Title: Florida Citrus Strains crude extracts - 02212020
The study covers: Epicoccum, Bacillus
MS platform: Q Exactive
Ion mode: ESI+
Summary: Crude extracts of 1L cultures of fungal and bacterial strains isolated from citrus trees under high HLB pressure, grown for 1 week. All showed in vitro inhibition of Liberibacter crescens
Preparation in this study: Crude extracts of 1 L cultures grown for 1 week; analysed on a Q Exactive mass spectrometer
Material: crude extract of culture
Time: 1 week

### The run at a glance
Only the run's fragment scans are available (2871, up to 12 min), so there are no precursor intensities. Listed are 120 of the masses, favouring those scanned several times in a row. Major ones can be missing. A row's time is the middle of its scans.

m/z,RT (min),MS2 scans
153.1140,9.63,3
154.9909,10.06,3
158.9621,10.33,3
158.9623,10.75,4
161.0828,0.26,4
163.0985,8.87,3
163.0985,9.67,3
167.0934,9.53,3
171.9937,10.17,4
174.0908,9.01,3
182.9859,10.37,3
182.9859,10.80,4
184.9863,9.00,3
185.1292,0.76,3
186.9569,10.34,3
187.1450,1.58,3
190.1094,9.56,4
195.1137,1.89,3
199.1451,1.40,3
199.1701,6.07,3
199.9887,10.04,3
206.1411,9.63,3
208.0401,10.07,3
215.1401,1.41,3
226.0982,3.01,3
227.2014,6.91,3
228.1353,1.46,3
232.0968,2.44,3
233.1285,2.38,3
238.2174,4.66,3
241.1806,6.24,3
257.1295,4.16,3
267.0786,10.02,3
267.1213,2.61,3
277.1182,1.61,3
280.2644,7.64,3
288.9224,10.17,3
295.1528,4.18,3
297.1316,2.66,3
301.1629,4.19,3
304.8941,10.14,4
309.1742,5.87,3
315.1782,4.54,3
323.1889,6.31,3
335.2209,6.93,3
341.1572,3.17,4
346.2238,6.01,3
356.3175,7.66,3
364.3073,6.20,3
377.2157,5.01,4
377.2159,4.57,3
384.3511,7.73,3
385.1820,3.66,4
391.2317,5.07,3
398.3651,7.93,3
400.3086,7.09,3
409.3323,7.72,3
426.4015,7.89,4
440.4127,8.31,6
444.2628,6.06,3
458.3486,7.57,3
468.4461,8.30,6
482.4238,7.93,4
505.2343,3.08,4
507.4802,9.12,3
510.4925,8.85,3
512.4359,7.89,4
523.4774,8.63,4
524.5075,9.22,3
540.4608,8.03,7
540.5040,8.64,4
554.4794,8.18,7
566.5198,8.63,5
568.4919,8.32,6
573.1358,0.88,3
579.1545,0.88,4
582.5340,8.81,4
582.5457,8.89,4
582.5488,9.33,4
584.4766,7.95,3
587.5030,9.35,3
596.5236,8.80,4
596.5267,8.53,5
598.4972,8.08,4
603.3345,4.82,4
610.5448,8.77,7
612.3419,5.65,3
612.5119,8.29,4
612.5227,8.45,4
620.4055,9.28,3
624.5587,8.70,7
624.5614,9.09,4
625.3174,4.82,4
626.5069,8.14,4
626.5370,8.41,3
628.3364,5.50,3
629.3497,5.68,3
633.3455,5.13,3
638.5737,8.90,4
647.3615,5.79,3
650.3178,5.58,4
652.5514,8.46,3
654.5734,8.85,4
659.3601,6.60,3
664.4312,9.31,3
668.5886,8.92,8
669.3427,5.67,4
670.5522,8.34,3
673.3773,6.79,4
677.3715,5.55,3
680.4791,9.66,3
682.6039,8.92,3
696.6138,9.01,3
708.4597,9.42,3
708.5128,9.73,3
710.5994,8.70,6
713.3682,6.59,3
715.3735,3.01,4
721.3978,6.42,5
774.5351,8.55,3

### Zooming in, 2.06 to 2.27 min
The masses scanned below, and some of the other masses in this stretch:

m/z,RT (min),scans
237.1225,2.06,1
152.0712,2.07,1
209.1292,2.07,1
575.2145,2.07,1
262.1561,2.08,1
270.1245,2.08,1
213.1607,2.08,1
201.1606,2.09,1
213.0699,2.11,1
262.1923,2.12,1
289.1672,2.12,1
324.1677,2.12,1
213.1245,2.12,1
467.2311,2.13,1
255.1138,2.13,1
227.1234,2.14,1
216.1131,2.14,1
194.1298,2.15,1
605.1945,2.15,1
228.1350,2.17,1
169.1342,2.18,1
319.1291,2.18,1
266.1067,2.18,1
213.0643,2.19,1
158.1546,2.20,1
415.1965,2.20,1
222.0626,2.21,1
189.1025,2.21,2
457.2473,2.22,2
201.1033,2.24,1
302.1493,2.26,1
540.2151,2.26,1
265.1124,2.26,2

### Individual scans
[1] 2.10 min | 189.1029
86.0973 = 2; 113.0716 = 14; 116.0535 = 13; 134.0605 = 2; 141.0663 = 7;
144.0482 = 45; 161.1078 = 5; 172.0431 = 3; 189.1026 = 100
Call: Ion formula probably C11H13N2O+.

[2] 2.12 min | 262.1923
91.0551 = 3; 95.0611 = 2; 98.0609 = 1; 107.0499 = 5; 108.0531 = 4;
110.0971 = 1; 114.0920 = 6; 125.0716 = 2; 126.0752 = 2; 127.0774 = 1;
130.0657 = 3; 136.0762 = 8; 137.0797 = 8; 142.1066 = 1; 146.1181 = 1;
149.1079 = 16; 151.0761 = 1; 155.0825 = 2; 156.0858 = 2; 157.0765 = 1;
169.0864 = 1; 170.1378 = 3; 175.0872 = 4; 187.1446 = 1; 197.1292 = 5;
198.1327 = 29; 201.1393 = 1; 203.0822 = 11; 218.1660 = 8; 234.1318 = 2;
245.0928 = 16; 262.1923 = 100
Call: Fragments with one fitting formula: 149.1079 C9H13N2+, 136.0762 C8H10NO+, 130.0657 C9H8N+, 125.0716 C6H9N2O+, 114.0920 C6H12NO+, 107.0499 C7H7O+, 95.0611 C5H7N2+, 91.0551 C7H7+.

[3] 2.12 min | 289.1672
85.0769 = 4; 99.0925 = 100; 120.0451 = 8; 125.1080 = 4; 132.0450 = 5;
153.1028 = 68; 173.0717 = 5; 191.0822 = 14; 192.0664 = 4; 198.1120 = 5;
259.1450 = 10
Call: Formula candidates: C15H21N4O2+ 0.61. If right, neutral C15H20N4O2, [M+H]+. Under C15H21N4O2+: fragment formulas: 191.0822 C10H11N2O2+, 173.0717 C10H9N2O+, 153.1028 C8H13N2O+, 132.0450 C8H6NO+, 125.1080 C7H13N2+, 120.0451 C7H6NO+, 99.0925 C5H11N2+.

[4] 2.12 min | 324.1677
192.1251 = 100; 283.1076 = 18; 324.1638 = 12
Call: Losses from the precursor: C5H8O4 to 192.1251.

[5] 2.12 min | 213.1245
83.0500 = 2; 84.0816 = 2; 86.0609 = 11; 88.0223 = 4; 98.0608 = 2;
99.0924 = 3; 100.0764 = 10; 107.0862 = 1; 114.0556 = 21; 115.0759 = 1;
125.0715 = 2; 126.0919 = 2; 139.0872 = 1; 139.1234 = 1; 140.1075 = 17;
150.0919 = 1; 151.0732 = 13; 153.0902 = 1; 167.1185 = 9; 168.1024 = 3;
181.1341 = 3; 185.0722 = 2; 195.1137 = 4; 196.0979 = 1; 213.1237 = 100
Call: Composition C10H17N2O3+; not identified further. Confidence 1.00.
Candidates for C10H16N2O3 [M+H]+, with the chance of each:
  0.18 CC(C)C1NC(=O)C2CC(O)CN2C1=O
  0.09 CC(C)C1NC(=O)C2C(O)CCN2C1=O
  0.05 staphyloamide B, CC(C)C1NC(=O)C2(O)CCCN2C1=O
  0.04 CC(C)C1N=C(O)C2CCC(O)N2C1=O (in silico)
  0.64 not listed
Assigned peaks:
  m/z 213.1237 C10H17N2O3+ precursor
  m/z 195.1137 C10H15N2O2+ (loss of H2O)
  m/z 168.1024 C9H14NO2+ (loss of CH3NO)
  m/z 167.1185 C9H15N2O+ (loss of CH2O2)
  m/z 140.1075 C8H14NO+ (loss of C2H3NO2)
  m/z 139.1234 C8H15N2+ (loss of C2H2O3)
  m/z 126.0919 C7H12NO+ (loss of C3H5NO2)
  m/z 125.0715 C6H9N2O+ (loss of C4H8O2)
  m/z 115.0759 C6H11O2+ (loss of C4H6N2O)
  m/z 114.0556 C5H8NO2+ (loss of C5H9NO)
  m/z 100.0764 C5H10NO+ (loss of C5H7NO2)
  m/z 99.0924 C5H11N2+ (loss of C5H6O3)
  m/z 98.0608 C5H8NO+ (loss of C5H9NO2)
  m/z 86.0609 C4H8NO+ (loss of C6H9NO2)
  m/z 84.0816 C5H10N+ (loss of C5H7NO3)
  m/z 83.0500 C5H7O+ (loss of C5H10N2O2)

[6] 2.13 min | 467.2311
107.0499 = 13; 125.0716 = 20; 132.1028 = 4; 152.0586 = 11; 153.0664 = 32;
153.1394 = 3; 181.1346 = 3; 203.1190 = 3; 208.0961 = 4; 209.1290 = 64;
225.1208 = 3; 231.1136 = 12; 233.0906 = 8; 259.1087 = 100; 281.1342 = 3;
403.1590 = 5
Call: Ion C25H31N4O5+, likely [M+H]+ of C25H30N4O5; structure open. Confidence 0.76.
Assigned peaks:
  m/z 259.1087 C14H15N2O3+
  m/z 231.1136 C13H15N2O2+
  m/z 209.1290 C11H17N2O2+
  m/z 153.0664 C7H9N2O2+
  m/z 152.0586 C7H8N2O2+•
  m/z 125.0716 C6H9N2O+
  m/z 107.0499 C7H7O+

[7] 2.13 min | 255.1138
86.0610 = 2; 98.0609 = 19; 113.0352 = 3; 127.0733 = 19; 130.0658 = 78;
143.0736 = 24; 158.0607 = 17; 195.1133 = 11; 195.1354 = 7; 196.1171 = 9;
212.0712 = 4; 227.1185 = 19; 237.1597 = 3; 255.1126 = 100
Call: Ion C15H15N2O2+, likely [M+H]+ of C15H14N2O2; structure open. Confidence 0.87.
Assigned peaks:
  m/z 255.1126 C15H15N2O2+ precursor
  m/z 227.1185 C14H15N2O+ (loss of CO)
  m/z 212.0712 C13H10NO2+ (loss of C2H5N)
  m/z 158.0607 C10H8NO+ (loss of C5H7NO)
  m/z 143.0736 C10H9N+•
  m/z 130.0658 C9H8N+ (loss of C6H7NO2)
  m/z 113.0352 C4H5N2O2+ (loss of C11H10)
  m/z 98.0609 C5H8NO+ (loss of C10H7NO)

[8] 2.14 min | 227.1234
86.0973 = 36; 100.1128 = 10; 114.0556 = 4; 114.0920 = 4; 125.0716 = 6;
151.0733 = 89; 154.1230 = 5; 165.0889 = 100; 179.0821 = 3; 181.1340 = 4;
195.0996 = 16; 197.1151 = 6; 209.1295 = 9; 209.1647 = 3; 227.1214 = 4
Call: Fragments with one fitting formula: 125.0716 C6H9N2O+, 100.1128 C6H14N+, 86.0973 C5H12N+.

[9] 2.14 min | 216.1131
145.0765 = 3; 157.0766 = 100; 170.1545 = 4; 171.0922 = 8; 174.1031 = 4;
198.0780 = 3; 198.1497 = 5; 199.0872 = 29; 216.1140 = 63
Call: Composition C12H14N3O+; not identified further. Confidence 0.99.
Assigned peaks:
  m/z 216.1140 C12H14N3O+ precursor
  m/z 199.0872 C12H11N2O+ (loss of NH3)
  m/z 174.1031 C10H12N3+ (loss of C2H2O)
  m/z 171.0922 C11H11N2+ (loss of CH3NO)
  m/z 157.0766 C10H9N2+ (loss of C2H5NO)

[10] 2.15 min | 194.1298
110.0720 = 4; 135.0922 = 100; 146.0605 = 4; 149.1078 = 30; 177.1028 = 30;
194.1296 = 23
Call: Composition C10H16N3O+; not identified further. Confidence 0.99.
Assigned peaks:
  m/z 194.1296 C10H16N3O+ precursor
  m/z 177.1028 C10H13N2O+ (loss of NH3)
  m/z 149.1078 C9H13N2+ (loss of CH3NO)
  m/z 135.0922 C8H11N2+ (loss of C2H5NO)

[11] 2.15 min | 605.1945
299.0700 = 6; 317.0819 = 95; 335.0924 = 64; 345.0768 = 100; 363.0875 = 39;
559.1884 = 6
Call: Formula candidates: C35H29N2O8+ 0.57; C27H33N4O10S+ 0.11. If right, neutral C35H28N2O8, [M+H]+. Under C35H29N2O8+: assigned ions: 559.1884 C34H27N2O6+, 363.0875 C21H15O6+, 345.0768 C21H13O5+, 335.0924 C20H15O5+, 317.0819 C20H13O4+.

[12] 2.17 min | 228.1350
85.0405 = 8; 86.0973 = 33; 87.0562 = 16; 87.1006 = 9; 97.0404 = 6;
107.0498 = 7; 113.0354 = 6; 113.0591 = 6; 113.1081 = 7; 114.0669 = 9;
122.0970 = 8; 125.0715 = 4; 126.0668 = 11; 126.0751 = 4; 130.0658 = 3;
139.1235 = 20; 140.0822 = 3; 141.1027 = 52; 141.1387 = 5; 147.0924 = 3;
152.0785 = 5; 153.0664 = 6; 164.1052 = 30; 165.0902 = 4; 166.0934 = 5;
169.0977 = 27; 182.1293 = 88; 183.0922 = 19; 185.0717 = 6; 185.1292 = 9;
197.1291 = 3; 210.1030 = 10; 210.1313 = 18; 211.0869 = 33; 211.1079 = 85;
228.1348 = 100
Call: Ion C10H18N3O3+, likely [M+H]+ of C10H17N3O3; structure open. Confidence 0.85.
Assigned peaks:
  m/z 228.1348 C10H18N3O3+ precursor
  m/z 211.1079 C10H15N2O3+ (loss of NH3)
  m/z 185.1292 C9H17N2O2+ (loss of HNCO)
  m/z 182.1293 C9H16N3O+ (loss of CH2O2)
  m/z 169.0977 C8H13N2O2+ (loss of C2H5NO)
  m/z 153.0664 C7H9N2O2+ (loss of C3H9NO)
  m/z 141.1387 C8H17N2+ (loss of C2HNO3)
  m/z 141.1027 C7H13N2O+ (loss of C3H5NO2)
  m/z 139.1235 C8H15N2+ (loss of C2H3NO3)
  m/z 126.0668 C5H8N3O+ (loss of C5H10O2)
  m/z 125.0715 C6H9N2O+ (loss of C4H9NO2)
  m/z 122.0970 C8H12N+ (loss of C2H6N2O3)
  m/z 114.0669 C4H8N3O+ (loss of C6H10O2)
  m/z 113.1081 C6H13N2+ (loss of C4H5NO3)
  m/z 113.0354 C4H5N2O2+ (loss of C6H13NO)
  m/z 107.0498 C7H7O+ (loss of C3H11N3O2)
  m/z 97.0404 C4H5N2O+ (loss of C6H13NO2)
  m/z 87.0562 C3H7N2O+ (loss of C7H11NO2)
  m/z 86.0973 C5H12N+ (loss of C5H6N2O3)
  m/z 85.0405 C3H5N2O+ (loss of C7H13NO2)

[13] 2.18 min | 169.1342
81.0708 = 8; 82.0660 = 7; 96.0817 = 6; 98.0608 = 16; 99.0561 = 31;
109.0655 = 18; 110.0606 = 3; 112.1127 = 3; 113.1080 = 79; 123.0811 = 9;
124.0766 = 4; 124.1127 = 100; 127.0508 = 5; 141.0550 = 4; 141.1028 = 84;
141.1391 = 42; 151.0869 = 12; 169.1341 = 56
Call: Composition C9H17N2O+; not identified further. Confidence 0.99.
Assigned peaks:
  m/z 169.1341 C9H17N2O+ precursor
  m/z 141.1391 C8H17N2+ (loss of CO)
  m/z 141.1028 C7H13N2O+ (loss of C2H4)
  m/z 124.1127 C8H14N+ (loss of CH3NO)
  m/z 124.0766 C7H10NO+ (loss of C2H7N)
  m/z 123.0811 C8H11O+ (loss of CH6N2)
  m/z 113.1080 C6H13N2+ (loss of C3H4O)
  m/z 109.0655 C7H9O+ (loss of C2H8N2)
  m/z 99.0561 C4H7N2O+ (loss of C5H10)
  m/z 98.0608 C5H8NO+ (loss of C4H9N)
  m/z 96.0817 C6H10N+ (loss of C3H7NO)
  m/z 82.0660 C5H8N+ (loss of C4H9NO)
  m/z 81.0708 C6H9+ (loss of C3H8N2O)

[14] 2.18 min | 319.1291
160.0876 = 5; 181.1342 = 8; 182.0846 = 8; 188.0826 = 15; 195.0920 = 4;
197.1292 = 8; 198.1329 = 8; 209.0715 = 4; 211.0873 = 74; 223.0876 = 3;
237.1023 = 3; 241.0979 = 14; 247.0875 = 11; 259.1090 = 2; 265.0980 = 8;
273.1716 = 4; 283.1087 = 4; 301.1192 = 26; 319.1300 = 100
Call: Ion C16H19N2O5+, likely [M+H]+ of C16H18N2O5; structure open. Confidence 0.96.
Candidates for C16H18N2O5 [M+H]+, with the chance of each:
  0.16 1-(1H-perimidin-2-yl)pentane-1,2,3,4,5-pentol, OCC(O)C(O)C(O)C(O)C1=Nc2cccc3cccc(c23)N1
  0.13 1-(9H-pyrido[3,4-b]indol-1-yl)pentane-1,2,3,4,5-pentol, OCC(O)C(O)C(O)C(O)c1nccc2c1[nH]c1ccccc12 (in silico)
  0.13 1-(1H-benzo[f]benzimidazol-2-yl)pentane-1,2,3,4,5-pentol, OCC(O)C(O)C(O)C(O)c1nc2cc3ccccc3cc2[nH]1
  0.06 OCc1cc2c([nH]c3ccccc32)c(C(O)C(O)C(O)CO)n1
  0.52 not listed
Assigned peaks:
  m/z 319.1300 C16H19N2O5+ precursor
  m/z 301.1192 C16H17N2O4+ (loss of H2O)
  m/z 283.1087 C16H15N2O3+ (loss of 2 H2O)
  m/z 265.0980 C16H13N2O2+ (loss of 3 H2O)
  m/z 247.0875 C16H11N2O+
  m/z 241.0979 C14H13N2O2+ (loss of C2H6O3)
  m/z 211.0873 C13H11N2O+ (loss of C3H8O4)
  m/z 209.0715 C13H9N2O+
  m/z 195.0920 C13H11N2+ (loss of C3H8O5)
  m/z 182.0846 C12H10N2+•

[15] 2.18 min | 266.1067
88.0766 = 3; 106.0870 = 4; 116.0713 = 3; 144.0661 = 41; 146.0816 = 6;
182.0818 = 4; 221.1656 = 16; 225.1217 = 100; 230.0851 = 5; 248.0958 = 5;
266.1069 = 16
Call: Fragments with one fitting formula: 146.0816 C6H12NO3+, 144.0661 C6H10NO3+.

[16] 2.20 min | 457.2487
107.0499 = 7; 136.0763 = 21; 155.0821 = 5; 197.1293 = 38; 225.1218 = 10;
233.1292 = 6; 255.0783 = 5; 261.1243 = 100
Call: [M+H]+ of C24H32N4O5; a weak lead is Mabetailiamide, CC(C)C1NC(=O)C2CCCN2C(=O)C(Cc2ccc(O)cc2)NC(=O)C2CCCN2C1=O or something close to it. Confidence 0.58.
Assigned peaks:
  m/z 261.1243 C14H17N2O3+ (loss of C10H16N2O2)
  m/z 255.0783 C14H11N2O3+
  m/z 233.1292 C13H17N2O2+
  m/z 197.1293 C10H17N2O2+
  m/z 155.0821 C7H11N2O2+
  m/z 136.0763 C8H10NO+
  m/z 107.0499 C7H7O+

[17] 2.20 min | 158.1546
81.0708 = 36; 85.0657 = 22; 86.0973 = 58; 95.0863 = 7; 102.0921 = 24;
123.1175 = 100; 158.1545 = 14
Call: Ion C9H20NO+, likely [M+H]+ of C9H19NO; structure open. Confidence 0.72.
Candidates for C9H19NO [M+H]+, with the chance of each:
  0.46 2,2,6,6-Tetramethyl-4-piperidinol, CC1(C)CC(O)CC(C)(C)N1
  0.10 3-amino-3,5,5-trimethylcyclohexan-1-ol, CC1(C)CC(O)CC(C)(N)C1
  0.44 not listed
Assigned peaks:
  m/z 158.1545 C9H20NO+ precursor
  m/z 123.1175 C9H15+ (loss of H2O + NH3)
  m/z 102.0921 C5H12NO+ (loss of C4H8)
  m/z 95.0863 C7H11+
  m/z 86.0973 C5H12N+ (loss of C4H8O)
  m/z 85.0657 C5H9O+ (loss of C4H11N)
  m/z 81.0708 C6H9+

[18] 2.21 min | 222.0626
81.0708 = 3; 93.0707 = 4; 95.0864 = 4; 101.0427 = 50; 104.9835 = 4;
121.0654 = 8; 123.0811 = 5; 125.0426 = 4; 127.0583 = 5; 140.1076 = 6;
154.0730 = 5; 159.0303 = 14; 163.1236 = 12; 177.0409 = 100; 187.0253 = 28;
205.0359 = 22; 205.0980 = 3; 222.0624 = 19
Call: Composition C8H16NO2S2+; not identified further. Confidence 0.94.
Assigned peaks:
  m/z 222.0624 C8H16NO2S2+ precursor
  m/z 205.0359 C8H13O2S2+ (loss of NH3)
  m/z 187.0253 C8H11OS2+ (loss of H2O + NH3)
  m/z 177.0409 C7H13OS2+ (loss of CH3NO)
  m/z 159.0303 C7H11S2+ (loss of CH5NO2)
  m/z 140.1076 C8H14NO+ (loss of H2OS2)
  m/z 127.0583 C7H11S+ (loss of CH5NO2S)
  m/z 125.0426 C7H9S+
  m/z 123.0811 C8H11O+
  m/z 121.0654 C8H9O+
  m/z 101.0427 C5H9S+ (loss of C3H7NO2S)
  m/z 93.0707 C7H9+

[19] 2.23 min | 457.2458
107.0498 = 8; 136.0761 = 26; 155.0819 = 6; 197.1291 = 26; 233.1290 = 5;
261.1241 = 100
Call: [M+H]+ of C24H32N4O5; a weak lead is Mabetailiamide, CC(C)C1NC(=O)C2CCCN2C(=O)C(Cc2ccc(O)cc2)NC(=O)C2CCCN2C1=O or something close to it. Confidence 0.59. Likely class: Carboxylic acids and derivatives.
Assigned peaks:
  m/z 261.1241 C14H17N2O3+ (loss of C10H16N2O2)
  m/z 233.1290 C13H17N2O2+
  m/z 197.1291 C10H17N2O2+
  m/z 155.0819 C7H11N2O2+
  m/z 136.0761 C8H10NO+
  m/z 107.0498 C7H7O+

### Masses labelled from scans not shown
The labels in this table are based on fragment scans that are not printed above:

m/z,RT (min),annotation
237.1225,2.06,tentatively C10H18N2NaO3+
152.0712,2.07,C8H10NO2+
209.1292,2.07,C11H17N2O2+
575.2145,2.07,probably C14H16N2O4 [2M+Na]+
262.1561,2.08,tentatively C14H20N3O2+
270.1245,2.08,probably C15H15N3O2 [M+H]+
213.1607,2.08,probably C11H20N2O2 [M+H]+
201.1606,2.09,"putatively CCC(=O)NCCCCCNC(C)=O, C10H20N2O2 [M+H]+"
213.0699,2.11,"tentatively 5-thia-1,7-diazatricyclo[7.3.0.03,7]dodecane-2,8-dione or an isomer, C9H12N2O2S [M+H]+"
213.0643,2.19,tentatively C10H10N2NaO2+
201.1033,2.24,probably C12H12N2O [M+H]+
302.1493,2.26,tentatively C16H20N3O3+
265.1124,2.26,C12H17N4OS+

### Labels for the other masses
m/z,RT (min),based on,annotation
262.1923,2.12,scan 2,unknown
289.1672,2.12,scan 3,unknown
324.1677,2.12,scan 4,unknown
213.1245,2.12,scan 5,C10H17N2O3+
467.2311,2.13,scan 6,probably C25H30N4O5 [M+H]+
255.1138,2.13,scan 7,probably C15H14N2O2 [M+H]+
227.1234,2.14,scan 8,unknown
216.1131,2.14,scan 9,C12H14N3O+
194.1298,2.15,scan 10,C10H16N3O+
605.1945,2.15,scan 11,unknown
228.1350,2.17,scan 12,probably C10H17N3O3 [M+H]+
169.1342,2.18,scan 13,C9H17N2O+
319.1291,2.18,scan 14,probably C16H18N2O5 [M+H]+
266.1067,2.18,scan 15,unknown
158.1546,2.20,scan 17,probably C9H19NO [M+H]+
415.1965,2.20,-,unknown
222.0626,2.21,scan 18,C8H16NO2S2+
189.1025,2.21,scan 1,tentatively C11H13N2O+
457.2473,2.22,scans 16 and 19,"tentatively Mabetailiamide or an isomer, C24H32N4O5 [M+H]+"
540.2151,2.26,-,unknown